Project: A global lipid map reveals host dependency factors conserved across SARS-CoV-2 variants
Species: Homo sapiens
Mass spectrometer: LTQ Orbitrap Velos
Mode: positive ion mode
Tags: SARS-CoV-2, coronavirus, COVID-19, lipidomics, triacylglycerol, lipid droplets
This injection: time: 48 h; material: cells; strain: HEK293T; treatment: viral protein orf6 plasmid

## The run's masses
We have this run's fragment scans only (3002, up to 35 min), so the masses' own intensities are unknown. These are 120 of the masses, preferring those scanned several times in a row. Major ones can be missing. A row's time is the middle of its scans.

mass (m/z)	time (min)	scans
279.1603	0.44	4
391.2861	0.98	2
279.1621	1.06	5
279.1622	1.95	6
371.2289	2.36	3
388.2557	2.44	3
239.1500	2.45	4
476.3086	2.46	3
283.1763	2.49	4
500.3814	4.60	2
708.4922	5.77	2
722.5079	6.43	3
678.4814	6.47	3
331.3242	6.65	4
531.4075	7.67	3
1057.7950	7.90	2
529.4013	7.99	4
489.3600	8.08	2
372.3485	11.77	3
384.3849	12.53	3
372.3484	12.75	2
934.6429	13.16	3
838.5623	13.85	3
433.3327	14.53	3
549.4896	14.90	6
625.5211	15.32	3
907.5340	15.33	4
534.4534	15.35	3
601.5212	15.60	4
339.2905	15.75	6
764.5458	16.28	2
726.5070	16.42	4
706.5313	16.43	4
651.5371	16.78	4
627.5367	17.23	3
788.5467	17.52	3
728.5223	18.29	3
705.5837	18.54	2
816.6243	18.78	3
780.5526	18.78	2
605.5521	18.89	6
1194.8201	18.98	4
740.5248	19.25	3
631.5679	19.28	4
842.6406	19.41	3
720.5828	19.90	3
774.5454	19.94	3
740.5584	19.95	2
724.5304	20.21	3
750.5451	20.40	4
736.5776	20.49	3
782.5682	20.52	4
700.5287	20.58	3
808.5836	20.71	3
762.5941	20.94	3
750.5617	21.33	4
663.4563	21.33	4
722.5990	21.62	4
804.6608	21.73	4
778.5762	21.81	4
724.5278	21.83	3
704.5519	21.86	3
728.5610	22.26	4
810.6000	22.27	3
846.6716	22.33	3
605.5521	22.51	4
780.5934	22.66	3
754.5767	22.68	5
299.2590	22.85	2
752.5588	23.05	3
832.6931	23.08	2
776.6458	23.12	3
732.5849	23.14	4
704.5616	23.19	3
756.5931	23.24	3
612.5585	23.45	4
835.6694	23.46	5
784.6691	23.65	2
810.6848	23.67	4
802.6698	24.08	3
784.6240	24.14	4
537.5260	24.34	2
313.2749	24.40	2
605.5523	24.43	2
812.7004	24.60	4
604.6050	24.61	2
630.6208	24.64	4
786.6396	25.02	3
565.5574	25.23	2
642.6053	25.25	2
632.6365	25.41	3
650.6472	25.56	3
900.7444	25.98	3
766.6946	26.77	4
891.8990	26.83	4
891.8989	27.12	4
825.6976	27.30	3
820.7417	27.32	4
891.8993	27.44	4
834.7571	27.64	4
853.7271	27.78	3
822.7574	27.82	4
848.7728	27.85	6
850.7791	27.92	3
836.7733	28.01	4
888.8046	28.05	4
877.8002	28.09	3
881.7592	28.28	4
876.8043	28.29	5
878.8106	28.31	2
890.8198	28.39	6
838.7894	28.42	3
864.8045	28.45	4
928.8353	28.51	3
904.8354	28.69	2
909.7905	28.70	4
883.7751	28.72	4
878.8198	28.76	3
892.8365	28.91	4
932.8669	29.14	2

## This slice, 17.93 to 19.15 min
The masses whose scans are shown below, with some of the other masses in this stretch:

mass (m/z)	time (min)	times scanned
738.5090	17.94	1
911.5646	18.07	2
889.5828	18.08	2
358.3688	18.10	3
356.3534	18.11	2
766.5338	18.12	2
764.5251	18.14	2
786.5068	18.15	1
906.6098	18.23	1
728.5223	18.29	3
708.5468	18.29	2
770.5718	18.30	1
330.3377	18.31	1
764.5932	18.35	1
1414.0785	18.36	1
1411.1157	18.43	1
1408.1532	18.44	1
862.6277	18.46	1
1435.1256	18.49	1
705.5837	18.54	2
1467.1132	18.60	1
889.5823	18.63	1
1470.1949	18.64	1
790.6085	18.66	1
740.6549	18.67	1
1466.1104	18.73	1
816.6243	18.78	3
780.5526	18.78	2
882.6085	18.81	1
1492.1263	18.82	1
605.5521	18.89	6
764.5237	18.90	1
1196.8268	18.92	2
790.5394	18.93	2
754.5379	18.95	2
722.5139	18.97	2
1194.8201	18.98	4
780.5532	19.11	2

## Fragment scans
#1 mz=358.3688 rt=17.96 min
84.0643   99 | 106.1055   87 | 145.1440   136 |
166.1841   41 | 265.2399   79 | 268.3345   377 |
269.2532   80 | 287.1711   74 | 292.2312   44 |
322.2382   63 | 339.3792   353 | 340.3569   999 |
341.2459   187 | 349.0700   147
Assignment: Composition C22H48NO2+; not identified further.

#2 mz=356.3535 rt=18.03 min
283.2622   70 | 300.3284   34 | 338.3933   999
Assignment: Tentative composition C22H46NO2+. Much of the strong signal is not assigned to this ion.

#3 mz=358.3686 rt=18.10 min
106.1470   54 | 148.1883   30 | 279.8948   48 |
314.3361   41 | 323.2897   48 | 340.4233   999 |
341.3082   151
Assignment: Composition C22H48NO2+; not identified further. This scan alone may not settle the call. Much of the strong signal is not assigned to this ion.

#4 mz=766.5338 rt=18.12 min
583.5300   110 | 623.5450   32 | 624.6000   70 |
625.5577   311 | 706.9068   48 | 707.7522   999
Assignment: Tentative composition C43H75NO8P+. The selected precursor is its M+2 isotope peak.

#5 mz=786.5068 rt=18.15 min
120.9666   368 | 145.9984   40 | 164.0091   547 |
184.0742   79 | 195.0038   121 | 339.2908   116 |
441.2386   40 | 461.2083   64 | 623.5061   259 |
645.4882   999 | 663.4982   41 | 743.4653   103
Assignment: Precursor loses C2H8NO4P to 645.4882. Assigned product ions: 743.4653 C41H69NaO8P+, 623.5061 C41H67O4+, 461.2083 C23H35NaO6P+, 339.2908 C21H39O3+, 195.0038 C3H9NaO6P+, 164.0091 C2H8NNaO4P+. Tentative composition C43H74NNaO8P+. (p = 0.80) Class: Glycerophospholipids.

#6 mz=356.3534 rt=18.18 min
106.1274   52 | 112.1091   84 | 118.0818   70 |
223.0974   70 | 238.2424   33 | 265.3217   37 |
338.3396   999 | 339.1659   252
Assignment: Tentative composition C22H46NO2+.

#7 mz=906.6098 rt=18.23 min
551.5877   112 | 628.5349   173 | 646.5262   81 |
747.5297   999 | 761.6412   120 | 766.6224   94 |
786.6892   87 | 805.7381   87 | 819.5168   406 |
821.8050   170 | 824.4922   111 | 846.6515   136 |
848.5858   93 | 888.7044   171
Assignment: Tentative composition C47H89NO13P+.

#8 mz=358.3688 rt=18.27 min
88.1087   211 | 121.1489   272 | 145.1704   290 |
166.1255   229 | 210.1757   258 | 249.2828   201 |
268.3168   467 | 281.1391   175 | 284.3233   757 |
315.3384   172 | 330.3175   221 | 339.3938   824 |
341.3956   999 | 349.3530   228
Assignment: Composition C22H48NO2+; not identified further. This scan alone may not settle the call.

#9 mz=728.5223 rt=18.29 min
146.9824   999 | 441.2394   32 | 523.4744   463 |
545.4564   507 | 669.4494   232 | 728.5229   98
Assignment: Precursor loses C3H9N to 669.4494. Peaks explained: 669.4494 C35H67NaO8P+, 545.4564 C33H62NaO4+, 523.4744 C33H63O4+, 146.9824 C2H5NaO4P+. C38H76NNaO8P+; most likely C38H76NO8P as [M+Na]+. No structure assigned. (p = 0.90)

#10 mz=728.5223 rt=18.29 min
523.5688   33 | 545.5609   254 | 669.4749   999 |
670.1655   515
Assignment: C38H76NNaO8P+; most likely C38H76NO8P as [M+Na]+. No structure assigned. This scan alone may not settle the call. (p = 0.84)

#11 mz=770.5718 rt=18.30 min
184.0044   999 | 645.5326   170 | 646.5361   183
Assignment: A weak lead: PE 38:3, C43H80NO8P, [M+H]+. (p = 0.53)

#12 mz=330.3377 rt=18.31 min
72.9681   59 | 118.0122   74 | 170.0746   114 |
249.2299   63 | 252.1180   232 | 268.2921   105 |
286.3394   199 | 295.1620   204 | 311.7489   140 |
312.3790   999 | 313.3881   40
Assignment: Tentative composition C20H44NO2+. Much of the strong signal is not assigned to this ion.

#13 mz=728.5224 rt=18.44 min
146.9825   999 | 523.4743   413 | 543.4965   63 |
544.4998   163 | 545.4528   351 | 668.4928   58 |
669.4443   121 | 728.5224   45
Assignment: Assigned ions: 523.4743 C33H63O4+, 146.9825 C2H5NaO4P+. C38H76NNaO8P+; most likely C38H76NO8P as [M+Na]+. No structure assigned. (p = 0.89) Class: Glycerophospholipids.

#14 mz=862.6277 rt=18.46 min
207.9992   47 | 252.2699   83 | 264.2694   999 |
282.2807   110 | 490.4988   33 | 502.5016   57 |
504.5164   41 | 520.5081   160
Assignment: Fragments: 282.2807 C18H36NO+, 264.2694 C18H34N+. A weak lead: Hex2Cer 34:1;O2, C46H87NO13, [M+H]+. (p = 0.68)

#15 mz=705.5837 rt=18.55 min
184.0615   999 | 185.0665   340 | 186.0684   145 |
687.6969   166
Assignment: Tentative composition C47H77O4+. This scan alone may not settle the call. Much of the strong signal is not assigned to this ion.

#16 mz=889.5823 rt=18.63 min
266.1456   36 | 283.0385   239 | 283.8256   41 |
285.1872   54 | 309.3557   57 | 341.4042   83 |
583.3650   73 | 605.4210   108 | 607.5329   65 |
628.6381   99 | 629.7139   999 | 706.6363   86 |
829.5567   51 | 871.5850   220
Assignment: Tentative composition C47H86O13P+. This scan alone may not settle the call. Much of the strong signal is not assigned to this ion.

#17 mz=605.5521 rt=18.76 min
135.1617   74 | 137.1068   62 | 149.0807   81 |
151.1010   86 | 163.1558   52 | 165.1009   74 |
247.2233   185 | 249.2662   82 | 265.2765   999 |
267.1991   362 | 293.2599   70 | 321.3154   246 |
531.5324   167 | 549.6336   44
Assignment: Assigned ions: 321.3154 C22H41O+, 149.0807 C6H13O4+. Tentative composition C39H73O4+. Much of the strong signal is not assigned to this ion.

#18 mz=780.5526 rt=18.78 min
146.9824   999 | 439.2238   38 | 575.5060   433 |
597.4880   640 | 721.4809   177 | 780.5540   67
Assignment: Precursor loses C3H9N to 721.4809. Fragment formulas: 721.4809 C39H71NaO8P+, 575.5060 C37H67O4+, 146.9824 C2H5NaO4P+. C42H80NNaO8P+; most likely C42H80NO8P as [M+Na]+. No structure assigned. (p = 0.83) Class: Glycerophospholipids.

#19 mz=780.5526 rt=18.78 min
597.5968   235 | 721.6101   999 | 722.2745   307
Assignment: Composition C42H80NNaO8P+; not identified further. This scan alone may not settle the call. Much of the strong signal is not assigned to this ion.

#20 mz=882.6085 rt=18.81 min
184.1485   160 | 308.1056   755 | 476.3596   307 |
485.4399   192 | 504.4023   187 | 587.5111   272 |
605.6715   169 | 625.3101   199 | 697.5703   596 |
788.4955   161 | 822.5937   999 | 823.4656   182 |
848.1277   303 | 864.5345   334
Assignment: Tentative composition C45H89NO13P+. This ion alone may not settle the call.

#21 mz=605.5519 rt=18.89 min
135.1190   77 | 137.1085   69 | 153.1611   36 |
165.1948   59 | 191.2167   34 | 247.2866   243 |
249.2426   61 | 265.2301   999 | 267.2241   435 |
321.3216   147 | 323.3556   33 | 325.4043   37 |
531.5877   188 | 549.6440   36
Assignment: Tentative composition C39H73O4+. This scan alone may not settle the call. Much of the strong signal is not assigned to this ion.

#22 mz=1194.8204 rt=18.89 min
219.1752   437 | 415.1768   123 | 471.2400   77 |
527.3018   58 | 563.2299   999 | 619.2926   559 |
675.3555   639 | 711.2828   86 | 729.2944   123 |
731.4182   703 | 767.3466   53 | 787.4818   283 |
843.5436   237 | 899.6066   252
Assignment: Assigned product ions: 731.4182 C44H59O9+, 675.3555 C40H51O9+. Tentative composition C73H112NO12+. (p = 0.35)

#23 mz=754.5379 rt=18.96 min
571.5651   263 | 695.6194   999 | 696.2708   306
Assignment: Tentative composition C40H78NNaO8P+. Much of the strong signal is not assigned to this ion.

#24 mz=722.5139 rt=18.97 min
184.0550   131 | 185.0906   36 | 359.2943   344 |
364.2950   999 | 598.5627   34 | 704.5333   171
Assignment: Tentative composition C41H73NO7P+. This scan alone may not settle the call.

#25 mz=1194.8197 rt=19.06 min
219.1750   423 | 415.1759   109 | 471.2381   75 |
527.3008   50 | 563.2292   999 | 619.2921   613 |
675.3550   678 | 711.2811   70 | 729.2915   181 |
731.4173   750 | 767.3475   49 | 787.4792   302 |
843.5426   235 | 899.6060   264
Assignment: Fragments: 787.4792 C48H67O9+, 731.4173 C44H59O9+, 675.3550 C40H51O9+, 219.1750 C15H23O+. Tentative composition C73H112NO12+. (p = 0.35)

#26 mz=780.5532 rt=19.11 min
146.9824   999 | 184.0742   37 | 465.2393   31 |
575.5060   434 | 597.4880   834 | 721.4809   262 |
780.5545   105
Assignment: Precursor loses C3H9N to 721.4809. Assigned product ions: 721.4809 C39H71NaO8P+, 575.5060 C37H67O4+, 146.9824 C2H5NaO4P+. C42H80NNaO8P+; most likely C42H80NO8P as [M+Na]+. No structure assigned. (p = 0.83) Class: Glycerophospholipids.

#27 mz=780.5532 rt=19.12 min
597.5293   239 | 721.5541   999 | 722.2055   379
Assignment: Likely the lipid PC 34:2 (C42H80NO8P, [M+Na]+). This scan alone may not settle the call. (p = 0.70)

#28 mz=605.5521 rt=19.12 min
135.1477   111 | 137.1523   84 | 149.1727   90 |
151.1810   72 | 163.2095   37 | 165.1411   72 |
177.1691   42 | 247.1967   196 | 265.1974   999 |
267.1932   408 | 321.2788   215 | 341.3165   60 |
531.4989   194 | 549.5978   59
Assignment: Tentative composition C39H73O4+.

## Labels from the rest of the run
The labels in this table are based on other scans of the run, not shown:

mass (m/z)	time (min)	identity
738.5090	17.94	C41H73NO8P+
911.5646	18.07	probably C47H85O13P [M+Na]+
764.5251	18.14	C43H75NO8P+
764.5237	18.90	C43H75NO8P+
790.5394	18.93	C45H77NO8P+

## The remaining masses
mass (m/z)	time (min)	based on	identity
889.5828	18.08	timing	probably [M+H]+ of the molecule that gives 911.5646 (C47H85O13P)
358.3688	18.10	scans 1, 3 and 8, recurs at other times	probably C22H48NO2+ (perhaps background, or a peak's tail)
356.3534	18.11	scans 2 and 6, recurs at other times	tentatively C22H46NO2+ (the spectrum may be mixed) (perhaps background, or a peak's tail)
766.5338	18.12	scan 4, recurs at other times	perhaps an isotope peak of C43H75NO8P+ (perhaps background, or a peak's tail)
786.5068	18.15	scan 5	tentatively C43H74NNaO8P+
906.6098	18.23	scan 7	tentatively C47H89NO13P+
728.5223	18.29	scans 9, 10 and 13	probably C38H76NO8P [M+Na]+
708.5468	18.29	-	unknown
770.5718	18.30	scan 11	tentatively PE 38:3, C43H80NO8P [M+H]+
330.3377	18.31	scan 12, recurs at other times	tentatively C20H44NO2+ (the spectrum may be mixed) (perhaps background, or a peak's tail)
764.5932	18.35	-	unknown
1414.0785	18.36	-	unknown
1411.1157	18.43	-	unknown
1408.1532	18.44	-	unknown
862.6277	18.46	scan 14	tentatively Hex2Cer 34:1;O2, C46H87NO13 [M+H]+
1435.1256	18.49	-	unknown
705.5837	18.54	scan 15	tentatively C47H77O4+ (the spectrum may be mixed)
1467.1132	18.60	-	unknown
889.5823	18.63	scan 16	tentatively C47H86O13P+ (the spectrum may be mixed)
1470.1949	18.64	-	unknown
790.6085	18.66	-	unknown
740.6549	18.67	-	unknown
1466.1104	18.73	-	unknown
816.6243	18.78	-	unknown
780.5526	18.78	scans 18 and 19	probably C42H80NO8P [M+Na]+
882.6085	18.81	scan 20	tentatively C45H89NO13P+
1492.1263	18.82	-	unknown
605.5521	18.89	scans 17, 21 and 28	tentatively C39H73O4+ (the spectrum may be mixed)
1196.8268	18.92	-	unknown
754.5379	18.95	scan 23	tentatively C40H78NNaO8P+ (the spectrum may be mixed)
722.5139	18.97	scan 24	tentatively C41H73NO7P+
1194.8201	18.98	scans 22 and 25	tentatively C73H112NO12+
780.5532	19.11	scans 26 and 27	likely PC 34:2, C42H80NO8P [M+Na]+

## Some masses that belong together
- At 18.07 min, 2 masses probably come from one molecule, C47H85O13P: 911.5646 [M+Na]+ and 889.5828 [M+H]+.